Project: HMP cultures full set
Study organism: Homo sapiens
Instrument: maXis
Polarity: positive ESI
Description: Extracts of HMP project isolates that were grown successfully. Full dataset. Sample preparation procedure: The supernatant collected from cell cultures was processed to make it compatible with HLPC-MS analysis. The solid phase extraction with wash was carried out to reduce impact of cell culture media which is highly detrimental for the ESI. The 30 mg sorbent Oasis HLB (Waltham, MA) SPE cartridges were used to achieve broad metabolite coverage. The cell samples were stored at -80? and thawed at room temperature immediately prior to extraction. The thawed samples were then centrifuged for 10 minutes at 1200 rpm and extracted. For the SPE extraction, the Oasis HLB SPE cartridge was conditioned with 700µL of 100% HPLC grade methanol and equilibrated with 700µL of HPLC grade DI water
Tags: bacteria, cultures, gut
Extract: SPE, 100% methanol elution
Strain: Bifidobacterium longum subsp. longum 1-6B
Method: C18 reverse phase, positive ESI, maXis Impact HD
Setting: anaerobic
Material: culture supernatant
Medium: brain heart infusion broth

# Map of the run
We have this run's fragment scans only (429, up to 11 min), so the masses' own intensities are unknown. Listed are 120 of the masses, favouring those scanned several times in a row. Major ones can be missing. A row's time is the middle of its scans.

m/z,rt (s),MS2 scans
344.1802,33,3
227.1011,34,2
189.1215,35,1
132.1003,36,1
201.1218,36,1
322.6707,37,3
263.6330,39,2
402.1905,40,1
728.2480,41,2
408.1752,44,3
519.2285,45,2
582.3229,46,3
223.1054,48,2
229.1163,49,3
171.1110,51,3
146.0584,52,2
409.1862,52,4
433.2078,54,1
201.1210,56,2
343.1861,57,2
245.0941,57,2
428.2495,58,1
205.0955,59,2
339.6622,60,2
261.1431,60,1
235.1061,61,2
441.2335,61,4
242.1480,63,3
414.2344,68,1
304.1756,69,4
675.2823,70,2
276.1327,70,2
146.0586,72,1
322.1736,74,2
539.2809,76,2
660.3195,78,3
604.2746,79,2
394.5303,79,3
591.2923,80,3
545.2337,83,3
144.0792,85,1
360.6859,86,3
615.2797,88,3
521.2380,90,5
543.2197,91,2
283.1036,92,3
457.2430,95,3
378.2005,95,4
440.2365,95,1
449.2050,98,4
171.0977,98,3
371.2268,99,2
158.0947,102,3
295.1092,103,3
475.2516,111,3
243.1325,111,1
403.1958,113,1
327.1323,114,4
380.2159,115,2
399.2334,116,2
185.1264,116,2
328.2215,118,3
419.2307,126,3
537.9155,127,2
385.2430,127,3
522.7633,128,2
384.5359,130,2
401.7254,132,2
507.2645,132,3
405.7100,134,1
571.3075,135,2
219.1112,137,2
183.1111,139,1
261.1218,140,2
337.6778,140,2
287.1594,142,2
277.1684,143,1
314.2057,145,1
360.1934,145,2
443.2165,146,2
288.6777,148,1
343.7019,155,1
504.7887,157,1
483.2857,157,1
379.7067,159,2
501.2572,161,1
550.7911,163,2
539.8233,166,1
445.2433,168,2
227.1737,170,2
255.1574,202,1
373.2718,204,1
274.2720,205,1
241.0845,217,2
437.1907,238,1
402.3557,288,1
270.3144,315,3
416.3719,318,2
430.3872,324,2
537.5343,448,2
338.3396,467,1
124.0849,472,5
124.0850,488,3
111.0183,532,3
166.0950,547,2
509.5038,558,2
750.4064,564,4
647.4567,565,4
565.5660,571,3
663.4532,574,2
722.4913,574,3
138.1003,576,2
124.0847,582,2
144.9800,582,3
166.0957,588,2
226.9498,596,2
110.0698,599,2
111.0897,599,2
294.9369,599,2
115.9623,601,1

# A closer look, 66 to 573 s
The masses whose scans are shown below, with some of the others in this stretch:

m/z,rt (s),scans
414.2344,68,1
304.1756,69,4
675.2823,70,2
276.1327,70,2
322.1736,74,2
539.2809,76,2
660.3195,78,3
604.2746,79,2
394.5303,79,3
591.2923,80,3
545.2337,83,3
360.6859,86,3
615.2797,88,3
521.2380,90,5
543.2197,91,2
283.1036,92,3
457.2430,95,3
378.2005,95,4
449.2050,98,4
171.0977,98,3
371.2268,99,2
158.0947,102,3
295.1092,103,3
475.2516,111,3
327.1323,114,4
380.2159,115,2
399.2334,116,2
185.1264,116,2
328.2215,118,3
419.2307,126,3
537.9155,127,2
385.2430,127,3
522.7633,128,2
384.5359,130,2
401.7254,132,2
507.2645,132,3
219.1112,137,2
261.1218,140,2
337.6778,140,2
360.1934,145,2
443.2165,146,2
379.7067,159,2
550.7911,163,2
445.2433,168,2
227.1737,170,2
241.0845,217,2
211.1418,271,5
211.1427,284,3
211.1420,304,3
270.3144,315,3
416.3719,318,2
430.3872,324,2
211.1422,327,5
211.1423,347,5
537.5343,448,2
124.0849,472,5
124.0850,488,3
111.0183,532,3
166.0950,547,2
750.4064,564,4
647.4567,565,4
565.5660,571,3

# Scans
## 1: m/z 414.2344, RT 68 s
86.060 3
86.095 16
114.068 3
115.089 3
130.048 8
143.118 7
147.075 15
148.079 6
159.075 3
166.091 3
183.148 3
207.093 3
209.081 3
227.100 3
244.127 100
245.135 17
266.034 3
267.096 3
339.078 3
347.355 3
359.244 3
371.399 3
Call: Tentative composition C18H32N5O6+. (p = 0.77).
Peak formulas, by exact mass:
- 244.127 C10H18N3O4+ (C8H14N2O2 lost)
- 143.118 C7H15N2O+
- 86.095 C5H12N+

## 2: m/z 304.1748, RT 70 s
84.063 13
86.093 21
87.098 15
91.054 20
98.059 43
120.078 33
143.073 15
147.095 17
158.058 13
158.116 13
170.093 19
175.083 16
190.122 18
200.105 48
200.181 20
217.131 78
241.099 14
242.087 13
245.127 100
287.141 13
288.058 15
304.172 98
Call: Neutral losses: C6H10O4 to 158.116. By mass alone: 91.054 C7H7+.

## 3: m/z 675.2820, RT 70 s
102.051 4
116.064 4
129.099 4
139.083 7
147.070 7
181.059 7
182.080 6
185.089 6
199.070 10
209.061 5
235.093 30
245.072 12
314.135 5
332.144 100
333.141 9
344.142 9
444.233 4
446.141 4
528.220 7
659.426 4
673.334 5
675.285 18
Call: C27H43N6O14+; most likely C27H42N6O14 as [M+H]+. No structure assigned. A better scan would help confirm this. (p = 0.89).
Chance of each structure for C27H42N6O14 [M+H]+:
- CC(C)C(NC(=O)C(CC(=O)O)NC(=O)C(N)CCC(=O)O)C(=O)N1CCCC1C(=O)NC(CO)C(=O)NC(CCC(=O)O)C(=O)O (in silico): 0.09
- CC(C)C(NC(=O)C(CCC(=O)O)NC(=O)C(N)CC(=O)O)C(=O)N1CCCC1C(=O)NC(CO)C(=O)NC(CCC(=O)O)C(=O)O (in silico): 0.03
- something else: 0.88
Peak formulas, by exact mass:
- 675.285 precursor
- 446.141 C17H24N3O11+
- 444.233 C20H34N3O8+
- 314.135 C13H20N3O6+
- 245.072 C4H13N4O8+
- 199.070 C8H11N2O4+
- 182.080 C9H12NO3+

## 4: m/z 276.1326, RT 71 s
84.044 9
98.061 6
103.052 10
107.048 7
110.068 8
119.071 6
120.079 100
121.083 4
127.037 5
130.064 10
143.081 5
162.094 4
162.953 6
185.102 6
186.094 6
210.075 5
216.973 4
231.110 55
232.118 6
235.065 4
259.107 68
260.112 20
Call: C14H18N3O3+; most likely C14H17N3O3 as [M+H]+. No structure assigned. A better scan would help confirm this. (p = 0.78).
Peak formulas, by exact mass:
- 259.107 C14H15N2O3+ (NH3 lost)
- 143.081 C6H11N2O2+ (C8H7NO lost)
- 130.064 C9H8N+ (C5H10N2O3 lost)
- 84.044 C4H6NO+ (C10H12N2O2 lost)

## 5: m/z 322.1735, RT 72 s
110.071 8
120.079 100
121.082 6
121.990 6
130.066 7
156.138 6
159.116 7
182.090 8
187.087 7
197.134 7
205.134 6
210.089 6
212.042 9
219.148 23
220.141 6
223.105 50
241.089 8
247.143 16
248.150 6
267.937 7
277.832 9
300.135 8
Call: C16H24N3O4+; most likely C16H23N3O4 as [M+H]+. No structure assigned. A better scan would help confirm this. (p = 0.74).
Chance of each structure for C16H23N3O4 [M+H]+:
- Phe-Val-Gly, CC(C)C(NC(=O)C(N)Cc1ccccc1)C(=O)NCC(=O)O: 0.11
- Phe-Gly-Val, CC(C)C(NC(=O)CNC(=O)C(N)Cc1ccccc1)C(=O)O: 0.06
- Val-Phe-Gly, CC(C)C(N)C(=O)NC(Cc1ccccc1)C(=O)NCC(=O)O: 0.05
- something else: 0.78
Peak formulas, by exact mass:
- 247.143 C14H19N2O2+ (C2H5NO2 lost)
- 223.105 C11H15N2O3+ (C5H9NO lost)
- 219.148 C13H19N2O+ (C3H5NO3 lost)
- 205.134 C12H17N2O+ (C4H7NO3 lost)
- 187.087 C11H11N2O+ (C5H13NO3 lost)
- 159.116 C12H15+ (C4H9N3O4 lost)
- 156.138 C9H18NO+ (C7H6N2O3 lost)
- 130.066 C9H8N+ (C7H16N2O4 lost)
- 120.079 C8H10N+
- 110.071 C5H8N3+

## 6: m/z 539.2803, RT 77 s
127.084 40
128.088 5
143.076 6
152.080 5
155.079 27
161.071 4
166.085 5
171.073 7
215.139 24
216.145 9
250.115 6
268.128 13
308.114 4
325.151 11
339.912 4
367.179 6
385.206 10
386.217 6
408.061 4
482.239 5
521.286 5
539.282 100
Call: C24H39N6O8+; most likely C24H38N6O8 as [M+H]+. No structure assigned. (p = 0.90). Class: Polypeptides. A better scan would help confirm this.
Chance of each structure for C24H38N6O8 [M+H]+:
- CC(C)C(NC(=O)C1CCCN1C(=O)CNC(=O)C1CC(O)CN1C(=O)C1CCCN1C(=O)CN)C(=O)O (in silico): 0.17
- something else: 0.83
Peak formulas, by exact mass:
- 539.282 precursor
- 482.239 C22H34N4O8+•
- 385.206 C17H29N4O6+ (C7H10N2O2 lost)
- 367.179 C13H27N4O8+ (C11H12N2 lost)
- 325.151 C14H21N4O5+
- 308.114 C15H18NO6+
- 268.128 C12H18N3O4+
- 215.139 C10H19N2O3+
- 166.085 C9H12NO2+
- 161.071 C9H9N2O+
- 155.079 C5H9N5O+•

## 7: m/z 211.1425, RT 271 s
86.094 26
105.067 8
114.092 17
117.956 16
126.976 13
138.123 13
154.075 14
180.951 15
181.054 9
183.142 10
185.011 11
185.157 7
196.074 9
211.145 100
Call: The ion is C11H19N2O2+. A better scan would help confirm this.

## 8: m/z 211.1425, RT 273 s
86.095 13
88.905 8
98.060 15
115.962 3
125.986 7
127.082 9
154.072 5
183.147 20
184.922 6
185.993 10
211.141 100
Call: Neutral losses: CO to 183.147. By mass alone: 86.095 C5H12N+.

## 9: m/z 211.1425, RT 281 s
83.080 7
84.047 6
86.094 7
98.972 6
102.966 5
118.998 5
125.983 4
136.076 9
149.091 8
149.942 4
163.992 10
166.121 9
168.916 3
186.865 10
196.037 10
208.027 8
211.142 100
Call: The ion is C11H19N2O2+. A better scan would help confirm this.

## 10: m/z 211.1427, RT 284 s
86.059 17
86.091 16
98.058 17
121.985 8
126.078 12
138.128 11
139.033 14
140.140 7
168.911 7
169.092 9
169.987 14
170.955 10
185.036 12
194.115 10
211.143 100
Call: The ion is C11H19N2O2+. A better scan would help confirm this.

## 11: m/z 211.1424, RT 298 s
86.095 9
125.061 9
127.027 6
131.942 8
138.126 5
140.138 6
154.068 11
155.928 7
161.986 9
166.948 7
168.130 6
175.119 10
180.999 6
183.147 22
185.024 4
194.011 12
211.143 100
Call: The ion is C11H19N2O2+. A better scan would help confirm this.

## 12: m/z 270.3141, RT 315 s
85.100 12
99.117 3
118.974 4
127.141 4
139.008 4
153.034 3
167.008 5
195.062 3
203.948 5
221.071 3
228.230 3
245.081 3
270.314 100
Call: The ion is C18H40N+.

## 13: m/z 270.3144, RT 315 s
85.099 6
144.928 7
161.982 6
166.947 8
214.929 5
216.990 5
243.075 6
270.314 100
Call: Tentative composition C18H40N+.

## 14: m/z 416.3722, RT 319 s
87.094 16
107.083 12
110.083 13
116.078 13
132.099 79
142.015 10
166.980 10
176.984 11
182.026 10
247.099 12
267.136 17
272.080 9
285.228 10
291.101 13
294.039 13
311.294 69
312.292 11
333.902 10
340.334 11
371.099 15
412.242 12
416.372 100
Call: Tentative composition C24H50NO4+. Much of the strong signal is not assigned to this ion.

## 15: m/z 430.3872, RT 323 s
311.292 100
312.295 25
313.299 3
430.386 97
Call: [M]+ of C25H52NO4; a weak lead is bis(2-hydroxyethyl)-methyl-(2-octadecanoyloxyethyl)azanium, CCCCCCCCCCCCCCCCCC(=O)OCC[N+](C)(CCO)CCO or something close to it. (p = 0.62).
Peak formulas, by exact mass:
- 430.386 precursor
- 311.292 C20H39O2+ (C5H13NO2 lost)

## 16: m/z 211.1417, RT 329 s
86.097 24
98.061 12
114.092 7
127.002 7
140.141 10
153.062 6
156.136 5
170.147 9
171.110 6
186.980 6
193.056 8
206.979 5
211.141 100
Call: By mass alone: 86.097 C5H12N+.

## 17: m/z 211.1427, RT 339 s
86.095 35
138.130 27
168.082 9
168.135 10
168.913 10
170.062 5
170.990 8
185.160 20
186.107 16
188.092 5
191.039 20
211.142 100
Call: The ion is C11H19N2O2+. A better scan would help confirm this. Much of the strong signal is not assigned to this ion.

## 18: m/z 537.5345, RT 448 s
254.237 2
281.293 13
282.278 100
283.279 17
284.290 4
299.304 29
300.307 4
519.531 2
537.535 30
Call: [M+H]+ of C34H68N2O2; a weak lead is N-[2-(hexadecanoylamino)ethyl]hexadecanamide, CCCCCCCCCCCCCCCC(=O)NCCNC(=O)CCCCCCCCCCCCCCC or something close to it. A better scan would help confirm this. (p = 0.63).
Peak formulas, by exact mass:
- 537.535 precursor
- 299.304 C18H39N2O+
- 282.278 C18H36NO+
- 281.293 C18H37N2+

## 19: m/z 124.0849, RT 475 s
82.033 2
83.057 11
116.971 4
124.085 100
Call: Tentative composition C4H11N3Na+. A better scan would help confirm this. (p = 0.79).
Peak formulas, by exact mass:
- 124.085 precursor
- 83.057 C2H8N2Na+ (C2H3N lost)

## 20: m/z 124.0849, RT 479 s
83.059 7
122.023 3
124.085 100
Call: C4H11N3Na+; most likely C4H11N3 as [M+Na]+. No structure assigned. A better scan would help confirm this. (p = 0.71).
Peak formulas, by exact mass:
- 124.085 precursor
- 83.059 C4H7N2+

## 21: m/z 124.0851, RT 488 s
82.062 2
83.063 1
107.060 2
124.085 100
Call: Tentative composition C4H11N3Na+. A better scan would help confirm this.

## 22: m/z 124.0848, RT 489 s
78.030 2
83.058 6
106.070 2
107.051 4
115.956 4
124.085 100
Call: Tentative composition C4H11N3Na+. A better scan would help confirm this.

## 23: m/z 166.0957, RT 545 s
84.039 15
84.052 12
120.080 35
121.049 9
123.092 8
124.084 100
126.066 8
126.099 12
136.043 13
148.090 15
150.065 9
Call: Neutral losses: C2H2O to 124.084. By mass alone: 123.092 C7H11N2+.

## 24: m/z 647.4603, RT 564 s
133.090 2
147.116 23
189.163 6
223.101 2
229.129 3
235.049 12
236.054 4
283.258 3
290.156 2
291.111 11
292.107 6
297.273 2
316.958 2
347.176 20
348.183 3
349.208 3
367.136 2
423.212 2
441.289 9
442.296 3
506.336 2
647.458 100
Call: C42H64O3P+; most likely C42H63O3P as [M+H]+. No structure assigned. (p = 0.90). Class: Benzene and substituted derivatives. A better scan would help confirm this.
Peak formulas, by exact mass:
- 647.458 precursor
- 348.183 C20H29O3P+•
- 189.163 C14H21+
- 147.116 C11H15+

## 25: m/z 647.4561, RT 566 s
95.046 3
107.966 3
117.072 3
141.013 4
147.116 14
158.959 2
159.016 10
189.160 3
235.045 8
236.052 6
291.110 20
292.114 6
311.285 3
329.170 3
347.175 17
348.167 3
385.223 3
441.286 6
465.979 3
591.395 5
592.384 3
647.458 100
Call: The ion is C42H64O3P+. A better scan would help confirm this.

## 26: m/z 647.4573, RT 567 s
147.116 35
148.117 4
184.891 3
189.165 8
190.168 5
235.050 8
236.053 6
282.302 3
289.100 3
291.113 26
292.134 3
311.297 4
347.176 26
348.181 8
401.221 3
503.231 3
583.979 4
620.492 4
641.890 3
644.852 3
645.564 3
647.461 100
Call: C42H64O3P+; most likely C42H63O3P as [M+H]+. No structure assigned. (p = 0.89). Class: Benzene and substituted derivatives. A better scan would help confirm this.
Peak formulas, by exact mass:
- 647.461 precursor
- 401.221 C24H34O3P+
- 291.113 C16H20O3P+
- 235.050 C12H12O3P+
- 147.116 C11H15+

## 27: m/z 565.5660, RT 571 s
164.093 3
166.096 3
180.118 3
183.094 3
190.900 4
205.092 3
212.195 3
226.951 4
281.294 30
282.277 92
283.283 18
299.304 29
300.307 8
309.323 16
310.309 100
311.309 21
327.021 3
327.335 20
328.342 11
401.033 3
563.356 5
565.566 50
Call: Likely N-[2-(hexadecanoylamino)ethyl]octadecanamide, CCCCCCCCCCCCCCCCCC(=O)NCCNC(=O)CCCCCCCCCCCCCCC or a close isomer (C36H72N2O2, [M+H]+). (p = 0.72).
Peak formulas, by exact mass:
- 565.566 precursor
- 327.335 C20H43N2O+
- 310.309 C20H40NO+
- 309.323 C20H41N2+
- 299.304 C18H39N2O+
- 282.277 C18H36NO+
- 281.294 C18H37N2+

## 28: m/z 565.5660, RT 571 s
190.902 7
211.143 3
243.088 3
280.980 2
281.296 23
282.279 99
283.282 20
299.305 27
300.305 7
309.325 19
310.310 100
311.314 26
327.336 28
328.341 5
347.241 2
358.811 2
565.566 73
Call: Likely N-[2-(hexadecanoylamino)ethyl]octadecanamide, CCCCCCCCCCCCCCCCCC(=O)NCCNC(=O)CCCCCCCCCCCCCCC or a close isomer (C36H72N2O2, [M+H]+). (p = 0.72).
Peak formulas, by exact mass:
- 565.566 precursor
- 327.336 C20H43N2O+
- 310.310 C20H40NO+
- 309.325 C20H41N2+
- 299.305 C18H39N2O+
- 282.279 C18H36NO+
- 281.296 C18H37N2+

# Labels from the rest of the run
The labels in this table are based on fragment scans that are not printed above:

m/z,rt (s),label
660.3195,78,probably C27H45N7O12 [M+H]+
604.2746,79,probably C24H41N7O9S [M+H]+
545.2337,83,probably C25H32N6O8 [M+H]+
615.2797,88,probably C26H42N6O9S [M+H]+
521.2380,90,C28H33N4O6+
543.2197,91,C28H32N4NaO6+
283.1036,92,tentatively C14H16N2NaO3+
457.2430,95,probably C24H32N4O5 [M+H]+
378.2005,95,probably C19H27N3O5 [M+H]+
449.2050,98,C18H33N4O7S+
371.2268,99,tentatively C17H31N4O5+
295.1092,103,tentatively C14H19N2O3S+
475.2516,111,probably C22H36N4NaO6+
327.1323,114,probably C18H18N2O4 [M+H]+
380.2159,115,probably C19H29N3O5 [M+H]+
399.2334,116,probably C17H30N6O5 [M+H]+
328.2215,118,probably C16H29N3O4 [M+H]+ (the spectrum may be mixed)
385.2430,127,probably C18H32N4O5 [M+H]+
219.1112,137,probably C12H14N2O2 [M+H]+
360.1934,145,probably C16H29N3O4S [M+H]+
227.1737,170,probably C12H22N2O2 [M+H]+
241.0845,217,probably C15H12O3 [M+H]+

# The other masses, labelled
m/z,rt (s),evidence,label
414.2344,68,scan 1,tentatively C18H32N5O6+
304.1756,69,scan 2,unassigned
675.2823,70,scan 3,probably C27H42N6O14 [M+H]+
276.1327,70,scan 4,probably C14H17N3O3 [M+H]+
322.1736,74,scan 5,probably C16H23N3O4 [M+H]+
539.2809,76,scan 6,probably C24H38N6O8 [M+H]+
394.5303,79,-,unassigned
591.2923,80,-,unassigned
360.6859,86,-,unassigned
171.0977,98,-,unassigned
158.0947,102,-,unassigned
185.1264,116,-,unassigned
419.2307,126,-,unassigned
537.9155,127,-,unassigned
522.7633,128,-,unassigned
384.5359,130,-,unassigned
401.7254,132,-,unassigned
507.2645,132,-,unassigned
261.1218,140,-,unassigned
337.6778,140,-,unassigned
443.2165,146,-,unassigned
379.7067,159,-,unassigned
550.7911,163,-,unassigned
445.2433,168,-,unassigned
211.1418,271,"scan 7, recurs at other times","probably C11H19N2O2+ (perhaps background, or a peak's tail)"
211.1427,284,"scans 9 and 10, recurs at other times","probably C11H19N2O2+ (perhaps background, or a peak's tail)"
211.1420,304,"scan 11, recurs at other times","probably C11H19N2O2+ (perhaps background, or a peak's tail)"
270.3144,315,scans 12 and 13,probably C18H40N+
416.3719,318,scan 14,tentatively C24H50NO4+ (the spectrum may be mixed)
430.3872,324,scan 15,"tentatively bis(2-hydroxyethyl)-methyl-(2-octadecanoyloxyethyl)azanium or an isomer, C25H52NO4 [M]+, usually a lab contaminant"
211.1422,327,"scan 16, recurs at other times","unassigned (perhaps background, or a peak's tail)"
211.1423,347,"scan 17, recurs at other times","probably C11H19N2O2+ (the spectrum may be mixed) (perhaps background, or a peak's tail)"
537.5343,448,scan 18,"tentatively N-[2-(hexadecanoylamino)ethyl]hexadecanamide or an isomer, C34H68N2O2 [M+H]+, usually a lab contaminant"
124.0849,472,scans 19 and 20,probably C4H11N3 [M+Na]+
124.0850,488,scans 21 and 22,tentatively C4H11N3Na+
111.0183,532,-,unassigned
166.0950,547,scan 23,unassigned
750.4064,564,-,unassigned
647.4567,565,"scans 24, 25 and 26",probably C42H63O3P [M+H]+
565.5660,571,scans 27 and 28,"likely N-[2-(hexadecanoylamino)ethyl]octadecanamide or an isomer, C36H72N2O2 [M+H]+, usually a lab contaminant"